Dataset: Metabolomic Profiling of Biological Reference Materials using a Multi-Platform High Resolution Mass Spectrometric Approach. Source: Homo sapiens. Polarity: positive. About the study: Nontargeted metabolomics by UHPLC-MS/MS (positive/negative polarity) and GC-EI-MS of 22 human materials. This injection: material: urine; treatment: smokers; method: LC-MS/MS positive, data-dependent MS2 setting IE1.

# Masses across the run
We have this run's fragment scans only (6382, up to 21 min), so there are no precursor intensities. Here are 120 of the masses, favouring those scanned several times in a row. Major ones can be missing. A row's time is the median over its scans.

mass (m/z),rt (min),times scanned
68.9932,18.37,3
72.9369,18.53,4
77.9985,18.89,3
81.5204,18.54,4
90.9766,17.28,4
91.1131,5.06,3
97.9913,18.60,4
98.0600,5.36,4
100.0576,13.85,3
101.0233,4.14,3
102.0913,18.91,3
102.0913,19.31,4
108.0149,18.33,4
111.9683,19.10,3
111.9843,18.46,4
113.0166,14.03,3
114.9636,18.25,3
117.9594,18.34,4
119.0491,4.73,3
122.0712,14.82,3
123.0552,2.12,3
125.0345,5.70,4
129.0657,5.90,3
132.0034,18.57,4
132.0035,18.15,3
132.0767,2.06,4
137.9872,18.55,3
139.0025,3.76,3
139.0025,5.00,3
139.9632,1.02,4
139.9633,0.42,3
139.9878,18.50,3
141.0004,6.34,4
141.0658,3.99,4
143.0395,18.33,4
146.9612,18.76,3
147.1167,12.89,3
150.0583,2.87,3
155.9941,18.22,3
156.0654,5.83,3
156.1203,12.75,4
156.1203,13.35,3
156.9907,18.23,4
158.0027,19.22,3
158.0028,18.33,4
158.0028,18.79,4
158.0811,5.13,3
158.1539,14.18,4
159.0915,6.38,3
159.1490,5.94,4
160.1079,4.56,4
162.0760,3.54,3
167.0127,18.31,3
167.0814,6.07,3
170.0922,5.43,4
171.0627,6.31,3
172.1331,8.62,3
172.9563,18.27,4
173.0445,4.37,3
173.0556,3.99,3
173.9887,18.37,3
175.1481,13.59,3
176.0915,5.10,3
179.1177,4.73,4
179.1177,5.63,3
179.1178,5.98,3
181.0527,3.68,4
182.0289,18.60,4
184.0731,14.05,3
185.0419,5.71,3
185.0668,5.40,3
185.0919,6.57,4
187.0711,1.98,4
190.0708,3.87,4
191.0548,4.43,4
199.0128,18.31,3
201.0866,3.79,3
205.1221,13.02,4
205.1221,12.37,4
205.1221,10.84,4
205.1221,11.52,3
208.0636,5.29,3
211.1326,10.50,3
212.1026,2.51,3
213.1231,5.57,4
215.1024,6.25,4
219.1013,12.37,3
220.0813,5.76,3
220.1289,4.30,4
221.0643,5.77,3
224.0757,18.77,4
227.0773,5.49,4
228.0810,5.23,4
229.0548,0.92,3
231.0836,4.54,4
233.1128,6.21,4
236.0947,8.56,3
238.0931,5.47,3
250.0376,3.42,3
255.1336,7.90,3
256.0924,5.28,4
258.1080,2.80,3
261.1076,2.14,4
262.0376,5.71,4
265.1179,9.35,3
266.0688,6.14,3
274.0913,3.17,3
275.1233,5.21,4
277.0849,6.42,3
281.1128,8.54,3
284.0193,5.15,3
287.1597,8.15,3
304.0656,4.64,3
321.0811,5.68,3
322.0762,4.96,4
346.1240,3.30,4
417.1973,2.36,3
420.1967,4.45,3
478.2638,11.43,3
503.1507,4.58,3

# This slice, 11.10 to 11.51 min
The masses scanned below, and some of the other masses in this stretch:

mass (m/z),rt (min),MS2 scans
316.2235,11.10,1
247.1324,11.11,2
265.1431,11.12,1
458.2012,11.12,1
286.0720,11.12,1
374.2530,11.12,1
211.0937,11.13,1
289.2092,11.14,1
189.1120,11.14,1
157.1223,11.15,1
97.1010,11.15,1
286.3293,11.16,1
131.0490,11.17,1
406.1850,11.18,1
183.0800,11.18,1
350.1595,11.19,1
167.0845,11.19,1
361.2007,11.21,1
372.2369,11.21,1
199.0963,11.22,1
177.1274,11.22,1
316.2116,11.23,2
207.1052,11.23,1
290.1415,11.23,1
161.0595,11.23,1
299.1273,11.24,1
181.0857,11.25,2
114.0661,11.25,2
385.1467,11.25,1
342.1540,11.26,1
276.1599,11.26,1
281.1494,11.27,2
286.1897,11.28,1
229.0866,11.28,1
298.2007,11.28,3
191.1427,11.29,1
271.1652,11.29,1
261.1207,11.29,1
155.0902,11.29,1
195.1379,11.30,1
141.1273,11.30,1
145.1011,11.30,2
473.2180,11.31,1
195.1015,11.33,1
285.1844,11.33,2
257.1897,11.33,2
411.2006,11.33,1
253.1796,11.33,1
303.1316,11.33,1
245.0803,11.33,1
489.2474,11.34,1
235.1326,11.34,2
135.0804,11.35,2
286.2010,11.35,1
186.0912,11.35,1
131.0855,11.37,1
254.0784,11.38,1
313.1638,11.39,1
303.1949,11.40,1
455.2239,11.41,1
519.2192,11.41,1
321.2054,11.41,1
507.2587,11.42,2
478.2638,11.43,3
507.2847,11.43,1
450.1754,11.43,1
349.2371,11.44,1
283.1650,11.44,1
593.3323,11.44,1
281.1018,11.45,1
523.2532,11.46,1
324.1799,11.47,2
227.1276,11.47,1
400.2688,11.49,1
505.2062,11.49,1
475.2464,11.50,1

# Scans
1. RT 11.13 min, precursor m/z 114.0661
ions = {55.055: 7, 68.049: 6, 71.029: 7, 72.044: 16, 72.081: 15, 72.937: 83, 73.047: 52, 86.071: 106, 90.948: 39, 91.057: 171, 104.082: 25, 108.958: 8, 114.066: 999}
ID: Best ion formula, uncertain: C4H8N3O+. This spectrum alone may not be enough to confirm it.

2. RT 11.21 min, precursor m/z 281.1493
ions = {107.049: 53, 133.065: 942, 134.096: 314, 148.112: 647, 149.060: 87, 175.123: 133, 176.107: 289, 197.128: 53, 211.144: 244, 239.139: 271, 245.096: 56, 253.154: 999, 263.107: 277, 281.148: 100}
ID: Best ion formula, uncertain: C14H21N2O4+.
Peaks:
m/z 281.148 C14H21N2O4+ (precursor)
m/z 253.154 C13H21N2O3+ (loss of CO)
m/z 239.139 C12H19N2O3+ (loss of C2H2O)
m/z 211.144 C11H19N2O2+ (loss of C3H2O2)
m/z 197.128 C10H17N2O2+ (loss of C4H4O2)
m/z 176.107 C11H14NO+
m/z 175.123 C11H15N2+
m/z 149.060 C9H9O2+
m/z 148.112 C10H14N+
m/z 134.096 C9H12N+
m/z 133.065 C9H9O+
m/z 107.049 C7H7O+

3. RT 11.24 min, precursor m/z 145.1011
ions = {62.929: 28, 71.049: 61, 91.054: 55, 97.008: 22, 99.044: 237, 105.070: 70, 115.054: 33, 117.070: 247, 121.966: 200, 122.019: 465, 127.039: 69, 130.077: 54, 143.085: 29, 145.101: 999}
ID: Best ion formula, uncertain: C11H13+.

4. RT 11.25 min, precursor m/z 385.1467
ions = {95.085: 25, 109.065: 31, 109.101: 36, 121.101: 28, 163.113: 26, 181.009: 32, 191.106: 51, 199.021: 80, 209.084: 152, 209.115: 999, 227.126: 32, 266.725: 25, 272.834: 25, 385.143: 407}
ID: Ion C16H26NaO9+, likely [M+Na]+ of C16H26O9; structure open.
Peaks:
m/z 385.143 C16H26NaO9+ (precursor)
m/z 209.115 C10H18NaO3+
m/z 199.021 C6H8NaO6+
m/z 191.106 C12H15O2+

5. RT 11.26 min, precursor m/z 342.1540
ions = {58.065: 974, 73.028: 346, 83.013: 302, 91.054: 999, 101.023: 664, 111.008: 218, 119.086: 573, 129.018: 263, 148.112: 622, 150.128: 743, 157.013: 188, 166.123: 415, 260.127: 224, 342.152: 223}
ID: Tentative formulas, best first: C16H24NO7+ 0.85. If C16H24NO7+: fragments: 260.127 C15H18NO3+, 166.123 C10H16NO+, 157.013 C6H5O5+, 150.128 C10H16N+, 129.018 C5H5O4+, 119.086 C9H11+, 111.008 C5H3O3+, 101.023 C4H5O3+, 91.054 C7H7+, 83.013 C4H3O2+, 73.028 C3H5O2+. Mass differences fit C6H8O6 to 166.123.

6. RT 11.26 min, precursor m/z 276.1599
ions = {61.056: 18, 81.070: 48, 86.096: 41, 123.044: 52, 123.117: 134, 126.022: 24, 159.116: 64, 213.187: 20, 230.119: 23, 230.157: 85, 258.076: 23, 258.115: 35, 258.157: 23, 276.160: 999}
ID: Best ion formula, uncertain: C16H22NO3+. Another ion of the same compound would help confirm this.
Peaks:
m/z 276.160 C16H22NO3+ (precursor)
m/z 159.116 C12H15+
m/z 123.117 C9H15+
m/z 123.044 C7H7O2+
m/z 86.096 C5H12N+
m/z 81.070 C6H9+

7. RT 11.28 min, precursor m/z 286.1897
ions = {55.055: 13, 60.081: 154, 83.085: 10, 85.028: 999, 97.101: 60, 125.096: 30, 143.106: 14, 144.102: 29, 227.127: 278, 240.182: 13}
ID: Fragments with one fitting formula: 97.101 C7H13+, 85.028 C4H5O2+, 60.081 C3H10N+. Often a marker: 85.028 (the acylcarnitine marker); isomers are possible.

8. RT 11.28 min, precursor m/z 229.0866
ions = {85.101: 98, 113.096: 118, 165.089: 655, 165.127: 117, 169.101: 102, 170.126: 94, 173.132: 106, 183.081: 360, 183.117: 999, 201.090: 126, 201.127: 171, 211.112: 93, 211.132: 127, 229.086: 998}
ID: Ion formula C9H18NaO3S+; adduct and structure open. Another ion of the same compound would help confirm this.

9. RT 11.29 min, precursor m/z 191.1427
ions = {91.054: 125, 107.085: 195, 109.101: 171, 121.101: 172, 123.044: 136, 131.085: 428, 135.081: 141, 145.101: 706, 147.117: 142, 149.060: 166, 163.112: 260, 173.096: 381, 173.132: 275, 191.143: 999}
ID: Ion formula C13H19O+; adduct and structure open.
Peaks:
m/z 191.143 C13H19O+ (precursor)
m/z 173.132 C13H17+ (loss of H2O)
m/z 163.112 C11H15O+ (loss of C2H4)
m/z 147.117 C11H15+ (loss of C2H4O)
m/z 145.101 C11H13+ (loss of C2H6O)
m/z 135.081 C9H11O+ (loss of C4H8)
m/z 131.085 C10H11+ (loss of C3H8O)
m/z 121.101 C9H13+ (loss of C4H6O)
m/z 109.101 C8H13+ (loss of C5H6O)
m/z 107.085 C8H11+ (loss of C5H8O)
m/z 91.054 C7H7+

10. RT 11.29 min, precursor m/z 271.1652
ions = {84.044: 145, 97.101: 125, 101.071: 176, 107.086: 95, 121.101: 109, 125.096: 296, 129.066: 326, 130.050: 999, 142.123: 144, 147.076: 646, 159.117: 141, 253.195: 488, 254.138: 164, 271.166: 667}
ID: Ion formula C13H23N2O4+; adduct and structure open.
Peaks:
m/z 271.166 C13H23N2O4+ (precursor)
m/z 254.138 C13H20NO4+ (loss of NH3)
m/z 159.117 C12H15+
m/z 147.076 C5H11N2O3+
m/z 142.123 C8H16NO+
m/z 130.050 C5H8NO3+
m/z 129.066 C5H9N2O2+
m/z 125.096 C8H13O+
m/z 121.101 C9H13+
m/z 107.086 C8H11+
m/z 101.071 C4H9N2O+
m/z 97.101 C7H13+
m/z 84.044 C4H6NO+

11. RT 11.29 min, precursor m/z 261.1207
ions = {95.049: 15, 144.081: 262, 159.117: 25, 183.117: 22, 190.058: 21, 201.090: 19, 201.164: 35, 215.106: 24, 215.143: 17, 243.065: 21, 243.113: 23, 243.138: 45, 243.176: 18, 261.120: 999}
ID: Ion C12H18N2NaO3+, likely [M+Na]+ of C12H18N2O3; structure open. Another ion of the same compound would help confirm this.
Peaks:
m/z 261.120 C12H18N2NaO3+ (precursor)
m/z 144.081 C10H10N+
m/z 95.049 C6H7O+

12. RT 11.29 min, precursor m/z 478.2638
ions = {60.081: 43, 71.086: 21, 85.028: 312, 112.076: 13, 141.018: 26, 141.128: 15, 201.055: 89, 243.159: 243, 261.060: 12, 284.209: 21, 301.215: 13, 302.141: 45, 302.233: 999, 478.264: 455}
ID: The ion is best explained as C22H40NO10+.
Peaks:
m/z 478.264 C22H40NO10+ (precursor)
m/z 302.233 C16H32NO4+
m/z 243.159 C13H23O4+
m/z 201.055 C12H9O3+
m/z 85.028 C4H5O2+

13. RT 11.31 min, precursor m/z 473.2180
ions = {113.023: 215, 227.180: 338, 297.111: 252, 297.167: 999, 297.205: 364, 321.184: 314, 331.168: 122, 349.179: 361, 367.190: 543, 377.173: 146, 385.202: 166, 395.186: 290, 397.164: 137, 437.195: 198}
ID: Fragments with one fitting formula: 113.023 C5H5O3+.

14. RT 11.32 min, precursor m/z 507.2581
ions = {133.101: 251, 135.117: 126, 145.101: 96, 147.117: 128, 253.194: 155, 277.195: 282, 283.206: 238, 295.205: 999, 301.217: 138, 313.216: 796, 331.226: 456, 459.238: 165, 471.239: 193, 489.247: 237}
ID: Ion formula C27H39O9+; adduct and structure open.
Peaks:
m/z 489.247 C27H37O8+ (loss of H2O)
m/z 459.238 C26H35O7+ (loss of CH4O2)
m/z 331.226 C21H31O3+
m/z 313.216 C21H29O2+
m/z 301.217 C20H29O2+
m/z 295.205 C21H27O+
m/z 283.206 C20H27O+
m/z 277.195 C21H25+
m/z 253.194 C19H25+
m/z 147.117 C11H15+
m/z 145.101 C11H13+
m/z 135.117 C10H15+
m/z 133.101 C10H13+

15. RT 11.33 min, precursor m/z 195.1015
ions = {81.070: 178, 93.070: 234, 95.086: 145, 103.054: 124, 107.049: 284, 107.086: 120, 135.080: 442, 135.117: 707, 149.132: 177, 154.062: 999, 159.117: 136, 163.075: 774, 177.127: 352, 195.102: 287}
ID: Ion formula C11H15O3+; adduct and structure open.
Peaks:
m/z 195.102 C11H15O3+ (precursor)
m/z 163.075 C10H11O2+ (loss of CH4O)
m/z 154.062 C8H10O3+•
m/z 135.080 C9H11O+ (loss of C2H4O2)
m/z 107.086 C8H11+ (loss of C3H4O3)
m/z 107.049 C7H7O+ (loss of C4H8O2)
m/z 103.054 C8H7+ (loss of C3H8O3)
m/z 95.086 C7H11+
m/z 93.070 C7H9+
m/z 81.070 C6H9+

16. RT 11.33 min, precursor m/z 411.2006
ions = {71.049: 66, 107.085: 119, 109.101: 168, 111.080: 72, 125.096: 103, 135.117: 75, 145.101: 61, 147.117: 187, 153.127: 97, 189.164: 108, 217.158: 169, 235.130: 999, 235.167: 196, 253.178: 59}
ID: Best ion formula, uncertain: C21H31O8+. Much of the strong signal is not assigned to this ion.

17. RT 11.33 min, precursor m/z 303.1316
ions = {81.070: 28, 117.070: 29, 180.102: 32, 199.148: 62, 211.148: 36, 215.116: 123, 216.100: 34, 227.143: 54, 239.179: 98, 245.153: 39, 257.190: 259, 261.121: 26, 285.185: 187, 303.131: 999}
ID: Best ion formula, uncertain: C14H20N2NaO4+. Another ion of the same compound would help confirm this.

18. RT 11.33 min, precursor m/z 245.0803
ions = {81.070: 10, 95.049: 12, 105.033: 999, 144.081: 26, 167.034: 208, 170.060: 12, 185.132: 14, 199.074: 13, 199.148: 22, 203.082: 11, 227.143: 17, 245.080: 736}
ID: Ion formula C14H13O4+; adduct and structure open.
Peaks:
m/z 245.080 C14H13O4+ (precursor)
m/z 167.034 C8H7O4+ (loss of C6H6)
m/z 105.033 C7H5O+

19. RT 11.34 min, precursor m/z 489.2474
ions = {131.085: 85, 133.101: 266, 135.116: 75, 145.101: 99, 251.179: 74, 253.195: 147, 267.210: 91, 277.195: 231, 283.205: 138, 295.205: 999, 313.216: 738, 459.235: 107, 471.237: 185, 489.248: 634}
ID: Ion formula C27H37O8+; adduct and structure open.
Chance of each structure:
CC12CC(=O)C3C(CCC4CC(O)CCC43C)C1CCC2C(=O)COC1OC(C(=O)O)C(O)C(O)C1O as [M+H-2H2O]+ 0.13
C#CC1(OC2OC(C(=O)O)C(O)C(O)C2O)CCC2C3CCC4=CC(=O)CCC4C3CCC21CC as [M+H]+ 0.03
CC12CC(=O)C3C(CCC4CC(OC5OC(C(=O)O)C(O)C(O)C5O)CCC43C)C1CCC2C(=O)CO as [M+H-2H2O]+ 0.03
not listed 0.81
Peaks:
m/z 489.248 C27H37O8+ (precursor)
m/z 471.237 C27H35O7+ (loss of H2O)
m/z 313.216 C21H29O2+
m/z 295.205 C21H27O+
m/z 283.205 C20H27O+
m/z 277.195 C21H25+
m/z 267.210 C20H27+
m/z 253.195 C19H25+
m/z 251.179 C19H23+
m/z 145.101 C11H13+
m/z 135.116 C10H15+
m/z 133.101 C10H13+
m/z 131.085 C10H11+

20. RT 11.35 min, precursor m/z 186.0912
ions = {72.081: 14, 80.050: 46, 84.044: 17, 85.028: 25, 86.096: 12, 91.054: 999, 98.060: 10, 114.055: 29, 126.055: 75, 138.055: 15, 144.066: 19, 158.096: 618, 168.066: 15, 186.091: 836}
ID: Ion formula C12H12NO+; adduct and structure open.
Peaks:
m/z 186.091 C12H12NO+ (precursor)
m/z 158.096 C11H12N+ (loss of CO)
m/z 91.054 C7H7+ (loss of C5H5NO)
m/z 80.050 C5H6N+

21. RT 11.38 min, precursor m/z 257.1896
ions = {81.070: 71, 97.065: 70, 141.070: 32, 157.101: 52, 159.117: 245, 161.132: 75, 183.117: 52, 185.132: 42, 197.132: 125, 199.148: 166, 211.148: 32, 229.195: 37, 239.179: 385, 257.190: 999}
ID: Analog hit: Dehydroepiandrosterone | CC12CCC3C(CC=C4CC(O)CCC43C)C1CCC2=O | [M+H-H2O]+ | delta -14.0157 | -CH2. That gives C18H25O+. Treat the relationship as a lead only.
Peaks:
m/z 257.190 C18H25O+ (precursor)
m/z 239.179 C18H23+ (loss of H2O)
m/z 229.195 C17H25+ (loss of CO)
m/z 211.148 C16H19+ (loss of C2H6O)
m/z 199.148 C15H19+ (loss of C3H6O)
m/z 197.132 C15H17+ (loss of C3H8O)
m/z 185.132 C14H17+ (loss of C4H8O)
m/z 183.117 C14H15+ (loss of C4H10O)
m/z 161.132 C12H17+ (loss of C6H8O)
m/z 159.117 C12H15+ (loss of C6H10O)
m/z 157.101 C12H13+
m/z 141.070 C11H9+
m/z 97.065 C6H9O+
m/z 81.070 C6H9+

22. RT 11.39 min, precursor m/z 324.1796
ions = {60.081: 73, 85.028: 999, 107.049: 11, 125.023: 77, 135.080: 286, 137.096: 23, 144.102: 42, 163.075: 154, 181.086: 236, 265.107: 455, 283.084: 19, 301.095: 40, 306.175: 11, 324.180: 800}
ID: Ion formula C17H26NO5+; adduct and structure open.
Peaks:
m/z 324.180 C17H26NO5+ (precursor)
m/z 265.107 C14H17O5+ (loss of C3H9N)
m/z 181.086 C10H13O3+
m/z 163.075 C10H11O2+
m/z 144.102 C7H14NO2+
m/z 135.080 C9H11O+
m/z 125.023 C6H5O3+
m/z 85.028 C4H5O2+
m/z 60.081 C3H10N+

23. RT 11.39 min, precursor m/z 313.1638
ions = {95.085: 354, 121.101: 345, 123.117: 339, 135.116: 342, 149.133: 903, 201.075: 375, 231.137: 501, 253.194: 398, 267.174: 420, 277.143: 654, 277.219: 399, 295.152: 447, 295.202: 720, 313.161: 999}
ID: Ion formula C16H25O6+; adduct and structure open.
Peaks:
m/z 313.161 C16H25O6+ (precursor)
m/z 277.143 C16H21O4+ (loss of 2 H2O)
m/z 231.137 C15H19O2+
m/z 201.075 C9H13O5+
m/z 149.133 C11H17+
m/z 135.116 C10H15+
m/z 123.117 C9H15+
m/z 121.101 C9H13+
m/z 95.085 C7H11+

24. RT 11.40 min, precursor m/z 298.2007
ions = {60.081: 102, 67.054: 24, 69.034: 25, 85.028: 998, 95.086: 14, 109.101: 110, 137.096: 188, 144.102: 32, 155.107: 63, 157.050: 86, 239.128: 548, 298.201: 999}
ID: Level 3: CAR 9:2 | C16H27NO4 | [M+H]+. Double-bond position and branching are not determined.
Peaks:
m/z 298.201 C16H28NO4+ (precursor)
m/z 239.128 C13H19O4+ (loss of C3H9N)
m/z 157.050 C7H9O4+
m/z 155.107 C9H15O2+
m/z 137.096 C9H13O+
m/z 109.101 C8H13+
m/z 85.028 C4H5O2+
m/z 60.081 C3H10N+

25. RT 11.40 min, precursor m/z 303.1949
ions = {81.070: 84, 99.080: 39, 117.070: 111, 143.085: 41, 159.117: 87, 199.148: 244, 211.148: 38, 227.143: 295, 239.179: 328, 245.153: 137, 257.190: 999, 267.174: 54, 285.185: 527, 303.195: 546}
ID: Level 3: related to the [M+H]+ ion of parthenolide, C=C1C(=O)OC2C1CCC(C)=CCCC1(C)OC21, with +C4H6 (+54.0470 Da). That gives C19H26O3 ([M+H]+). The formula is firmer than the structure.
Peaks:
m/z 303.195 C19H27O3+ (precursor)
m/z 285.185 C19H25O2+ (loss of H2O)
m/z 267.174 C19H23O+ (loss of 2 H2O)
m/z 257.190 C18H25O+ (loss of CH2O2)
m/z 245.153 C16H21O2+ (loss of C3H6O)
m/z 239.179 C18H23+ (loss of CH2O2 + H2O)
m/z 227.143 C16H19O+ (loss of C3H8O2)
m/z 211.148 C16H19+ (loss of C3H8O3)
m/z 199.148 C15H19+
m/z 159.117 C12H15+
m/z 143.085 C11H11+
m/z 117.070 C9H9+
m/z 81.070 C6H9+

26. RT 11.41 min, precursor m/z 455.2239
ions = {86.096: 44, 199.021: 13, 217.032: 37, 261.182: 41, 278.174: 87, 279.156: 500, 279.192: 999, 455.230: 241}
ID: Ion C21H36NaO9+, likely [M+Na]+ of C21H36O9; structure open.
Peaks:
m/z 279.192 C15H28NaO3+
m/z 279.156 C14H24NaO4+
m/z 261.182 C15H26NaO2+

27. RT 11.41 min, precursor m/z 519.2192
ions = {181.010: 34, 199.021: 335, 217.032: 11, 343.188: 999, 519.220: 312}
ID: Ion C25H36NaO10+, likely [M+Na]+ of C25H36O10; structure open.
Peaks:
m/z 519.220 C25H36NaO10+ (precursor)
m/z 343.188 C19H28NaO4+
m/z 199.021 C6H8NaO6+

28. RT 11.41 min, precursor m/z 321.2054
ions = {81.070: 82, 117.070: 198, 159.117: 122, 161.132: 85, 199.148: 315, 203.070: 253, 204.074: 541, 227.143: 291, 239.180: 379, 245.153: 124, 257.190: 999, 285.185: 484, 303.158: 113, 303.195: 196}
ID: Ion C19H29O4+, likely [M+H]+ of C19H28O4; structure open.
Peaks:
m/z 303.195 C19H27O3+ (loss of H2O)
m/z 285.185 C19H25O2+ (loss of 2 H2O)
m/z 257.190 C18H25O+ (loss of CH2O2 + H2O)
m/z 245.153 C16H21O2+ (loss of C3H8O2)
m/z 239.180 C18H23+
m/z 227.143 C16H19O+
m/z 199.148 C15H19+
m/z 161.132 C12H17+
m/z 159.117 C12H15+
m/z 117.070 C9H9+
m/z 81.070 C6H9+

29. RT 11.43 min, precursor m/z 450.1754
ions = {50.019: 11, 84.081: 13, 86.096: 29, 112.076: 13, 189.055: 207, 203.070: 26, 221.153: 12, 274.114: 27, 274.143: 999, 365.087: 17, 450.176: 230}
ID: Ion C22H28NO9+, likely [M+H]+ of C22H27NO9; structure open. Class: Organooxygen compounds.
Chance of each structure for C22H27NO9 [M+H]+:
O=C(O)C1OC(Oc2cc(C=CC=CC(=O)N3CCCCC3)ccc2O)C(O)C(O)C1O 0.13
O=C(O)C1OC(Oc2ccc(C=CC=CC(=O)N3CCCCC3)cc2O)C(O)C(O)C1O (in silico) 0.12
not listed 0.75
Peaks:
m/z 450.176 C22H28NO9+ (precursor)
m/z 274.143 C16H20NO3+
m/z 189.055 C11H9O3+

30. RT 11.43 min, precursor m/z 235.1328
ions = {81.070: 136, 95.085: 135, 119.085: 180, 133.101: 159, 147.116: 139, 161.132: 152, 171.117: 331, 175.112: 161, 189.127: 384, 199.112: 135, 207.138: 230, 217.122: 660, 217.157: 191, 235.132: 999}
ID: Level 3: related to the [M+H]+ ion of parthenolide, C=C1C(=O)OC2C1CCC(C)=CCCC1(C)OC21, with -CH2 (-14.0157 Da). So [M+H]+ of C14H18O3. The formula is firmer than the structure.
Peaks:
m/z 235.132 C14H19O3+ (precursor)
m/z 217.122 C14H17O2+ (loss of H2O)
m/z 199.112 C14H15O+ (loss of 2 H2O)
m/z 189.127 C13H17O+ (loss of CH2O2)
m/z 175.112 C12H15O+ (loss of C2H4O2)
m/z 171.117 C13H15+ (loss of CH2O2 + H2O)
m/z 161.132 C12H17+ (loss of C2H2O3)
m/z 147.116 C11H15+ (loss of C3H4O3)
m/z 133.101 C10H13+
m/z 119.085 C9H11+
m/z 95.085 C7H11+
m/z 81.070 C6H9+

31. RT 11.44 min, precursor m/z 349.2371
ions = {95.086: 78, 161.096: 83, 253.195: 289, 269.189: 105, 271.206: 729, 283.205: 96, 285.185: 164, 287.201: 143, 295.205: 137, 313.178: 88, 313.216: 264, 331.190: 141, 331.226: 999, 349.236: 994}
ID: Ion formula C21H33O4+; adduct and structure open.
Peaks:
m/z 349.236 C21H33O4+ (precursor)
m/z 331.226 C21H31O3+ (loss of H2O)
m/z 313.216 C21H29O2+ (loss of 2 H2O)
m/z 295.205 C21H27O+ (loss of 3 H2O)
m/z 287.201 C19H27O2+ (loss of C2H6O2)
m/z 285.185 C19H25O2+
m/z 283.205 C20H27O+
m/z 271.206 C19H27O+ (loss of C2H6O3)
m/z 269.189 C19H25O+
m/z 253.195 C19H25+
m/z 161.096 C11H13O+
m/z 95.086 C7H11+

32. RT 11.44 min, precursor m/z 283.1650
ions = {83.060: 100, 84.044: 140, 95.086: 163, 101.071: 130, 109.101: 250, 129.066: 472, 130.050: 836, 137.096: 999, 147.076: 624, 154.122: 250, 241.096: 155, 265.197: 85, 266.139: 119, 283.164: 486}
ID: Ion formula C14H23N2O4+; adduct and structure open. Class: Carboxylic acids and derivatives.
Peaks:
m/z 283.164 C14H23N2O4+ (precursor)
m/z 266.139 C14H20NO4+ (loss of NH3)
m/z 154.122 C9H16NO+
m/z 147.076 C5H11N2O3+
m/z 137.096 C9H13O+
m/z 130.050 C5H8NO3+
m/z 129.066 C5H9N2O2+
m/z 109.101 C8H13+
m/z 101.071 C4H9N2O+
m/z 95.086 C7H11+
m/z 84.044 C4H6NO+
m/z 83.060 C4H7N2+

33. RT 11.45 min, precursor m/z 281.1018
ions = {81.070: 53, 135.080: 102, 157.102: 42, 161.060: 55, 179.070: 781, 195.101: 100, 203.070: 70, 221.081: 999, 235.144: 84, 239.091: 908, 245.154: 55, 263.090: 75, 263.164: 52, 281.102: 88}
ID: Ion C14H17O6+, likely [M+H]+ of C14H16O6; structure open.
Peaks:
m/z 281.102 C14H17O6+ (precursor)
m/z 263.090 C14H15O5+ (loss of H2O)
m/z 239.091 C12H15O5+ (loss of C2H2O)
m/z 221.081 C12H13O4+ (loss of C2H4O2)
m/z 203.070 C12H11O3+ (loss of C2H6O3)
m/z 195.101 C11H15O3+ (loss of C3H2O3)
m/z 179.070 C10H11O3+
m/z 161.060 C10H9O2+
m/z 157.102 C12H13+
m/z 135.080 C9H11O+
m/z 81.070 C6H9+

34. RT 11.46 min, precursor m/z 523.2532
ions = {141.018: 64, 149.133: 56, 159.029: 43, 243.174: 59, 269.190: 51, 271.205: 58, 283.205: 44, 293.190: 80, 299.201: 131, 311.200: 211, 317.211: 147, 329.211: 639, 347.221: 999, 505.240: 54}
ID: Ion formula C27H39O10+; adduct and structure open.
Peaks:
m/z 347.221 C21H31O4+
m/z 329.211 C21H29O3+
m/z 317.211 C20H29O3+
m/z 311.200 C21H27O2+
m/z 299.201 C20H27O2+
m/z 293.190 C21H25O+
m/z 283.205 C20H27O+
m/z 271.205 C19H27O+
m/z 269.190 C19H25O+
m/z 243.174 C17H23O+
m/z 159.029 C6H7O5+
m/z 149.133 C11H17+
m/z 141.018 C6H5O4+

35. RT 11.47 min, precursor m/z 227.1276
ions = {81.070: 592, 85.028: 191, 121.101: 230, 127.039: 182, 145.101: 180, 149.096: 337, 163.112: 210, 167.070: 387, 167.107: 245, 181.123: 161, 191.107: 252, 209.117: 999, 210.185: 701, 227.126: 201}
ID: Ion formula C12H19O4+; adduct and structure open.
Peaks:
m/z 227.126 C12H19O4+ (precursor)
m/z 209.117 C12H17O3+ (loss of H2O)
m/z 191.107 C12H15O2+ (loss of 2 H2O)
m/z 181.123 C11H17O2+ (loss of CH2O2)
m/z 167.107 C10H15O2+ (loss of C2H4O2)
m/z 167.070 C9H11O3+ (loss of C3H8O)
m/z 163.112 C11H15O+ (loss of CH2O2 + H2O)
m/z 149.096 C10H13O+ (loss of C2H6O3)
m/z 145.101 C11H13+
m/z 127.039 C6H7O3+
m/z 121.101 C9H13+
m/z 85.028 C4H5O2+
m/z 81.070 C6H9+

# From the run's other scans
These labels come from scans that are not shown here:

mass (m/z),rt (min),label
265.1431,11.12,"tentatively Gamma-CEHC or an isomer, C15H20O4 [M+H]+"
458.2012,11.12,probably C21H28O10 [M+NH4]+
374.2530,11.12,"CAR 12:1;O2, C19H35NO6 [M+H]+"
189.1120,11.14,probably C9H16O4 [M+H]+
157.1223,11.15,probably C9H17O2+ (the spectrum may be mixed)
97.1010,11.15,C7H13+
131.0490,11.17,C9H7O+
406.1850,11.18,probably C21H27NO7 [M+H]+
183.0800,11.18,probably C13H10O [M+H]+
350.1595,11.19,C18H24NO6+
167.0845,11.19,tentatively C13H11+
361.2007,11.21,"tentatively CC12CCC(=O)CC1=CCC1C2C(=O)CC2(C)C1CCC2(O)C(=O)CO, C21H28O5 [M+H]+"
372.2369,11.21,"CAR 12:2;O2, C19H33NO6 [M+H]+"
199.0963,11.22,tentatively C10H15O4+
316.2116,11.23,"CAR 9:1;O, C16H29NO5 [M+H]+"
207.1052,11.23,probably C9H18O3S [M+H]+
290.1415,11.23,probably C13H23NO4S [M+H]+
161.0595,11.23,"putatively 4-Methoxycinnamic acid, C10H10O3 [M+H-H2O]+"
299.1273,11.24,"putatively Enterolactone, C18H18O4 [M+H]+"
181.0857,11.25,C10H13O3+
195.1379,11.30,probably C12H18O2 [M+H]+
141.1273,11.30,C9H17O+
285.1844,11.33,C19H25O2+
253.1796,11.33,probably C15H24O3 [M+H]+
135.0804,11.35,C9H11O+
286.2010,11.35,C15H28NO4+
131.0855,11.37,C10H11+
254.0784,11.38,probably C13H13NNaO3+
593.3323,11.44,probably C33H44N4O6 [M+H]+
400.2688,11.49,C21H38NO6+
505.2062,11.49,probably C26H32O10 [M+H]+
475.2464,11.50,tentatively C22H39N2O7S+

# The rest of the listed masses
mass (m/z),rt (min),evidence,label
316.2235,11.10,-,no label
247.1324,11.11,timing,probably [M+H-H2O]+ of the molecule that gives 265.1431 (tentatively Gamma-CEHC or an isomer)
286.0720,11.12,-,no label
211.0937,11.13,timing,probably [M+Na]+ of the molecule that gives 189.1120 (C9H16O4)
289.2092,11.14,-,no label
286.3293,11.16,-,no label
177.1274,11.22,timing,probably [M+H-H2O]+ of the molecule that gives 195.1379 (C12H18O2)
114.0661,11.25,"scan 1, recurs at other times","tentatively C4H8N3O+ (perhaps background, or a peak's tail)"
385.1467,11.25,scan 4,probably C16H26O9 [M+Na]+
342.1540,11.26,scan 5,no label
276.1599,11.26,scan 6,tentatively C16H22NO3+
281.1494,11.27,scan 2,tentatively C14H21N2O4+
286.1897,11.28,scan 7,no label
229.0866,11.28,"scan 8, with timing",probably [M+Na]+ of the molecule that gives 207.1052 (C9H18O3S)
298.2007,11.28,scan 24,"CAR 9:2, C16H27NO4 [M+H]+"
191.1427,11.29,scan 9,C13H19O+
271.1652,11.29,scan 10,C13H23N2O4+
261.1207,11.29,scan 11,probably C12H18N2O3 [M+Na]+
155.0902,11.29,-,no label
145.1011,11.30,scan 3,tentatively C11H13+
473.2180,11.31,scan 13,no label
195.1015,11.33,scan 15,C11H15O3+
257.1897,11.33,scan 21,C18H25O+
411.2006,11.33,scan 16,tentatively C21H31O8+ (the spectrum may be mixed)
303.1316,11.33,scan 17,tentatively C14H20N2NaO4+
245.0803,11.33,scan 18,C14H13O4+
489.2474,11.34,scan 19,C27H37O8+
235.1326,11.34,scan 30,probably C14H18O3 [M+H]+
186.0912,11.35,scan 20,C12H12NO+
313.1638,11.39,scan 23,C16H25O6+
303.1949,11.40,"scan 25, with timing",probably [M+H-H2O]+ of the molecule that gives 321.2054 (C19H28O4)
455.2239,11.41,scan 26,probably C21H36O9 [M+Na]+
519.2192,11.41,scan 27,probably C25H36O10 [M+Na]+
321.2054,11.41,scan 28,probably C19H28O4 [M+H]+
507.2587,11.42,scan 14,C27H39O9+
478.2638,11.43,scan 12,C22H40NO10+
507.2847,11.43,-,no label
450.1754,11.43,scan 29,probably C22H27NO9 [M+H]+
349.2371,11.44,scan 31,C21H33O4+
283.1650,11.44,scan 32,C14H23N2O4+
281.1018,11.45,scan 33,probably C14H16O6 [M+H]+
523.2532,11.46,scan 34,C27H39O10+
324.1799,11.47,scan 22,C17H26NO5+
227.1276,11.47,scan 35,C12H19O4+

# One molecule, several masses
- At 11.12 min, 2 masses probably come from one molecule, tentatively Gamma-CEHC or an isomer (C15H20O4): 265.1431 [M+H]+ and 247.1324 [M+H-H2O]+.
- At 11.14 min, 2 masses probably come from one molecule, C9H16O4: 189.1120 [M+H]+ and 211.0937 [M+Na]+.
- At 11.23 min, 2 masses probably come from one molecule, C9H18O3S: 207.1052 [M+H]+ and 229.0866 [M+Na]+.
- At 11.30 min, 2 masses probably come from one molecule, C12H18O2: 195.1379 [M+H]+ and 177.1274 [M+H-H2O]+.
- At 11.41 min, 2 masses probably come from one molecule, C19H28O4: 321.2054 [M+H]+ and 303.1949 [M+H-H2O]+.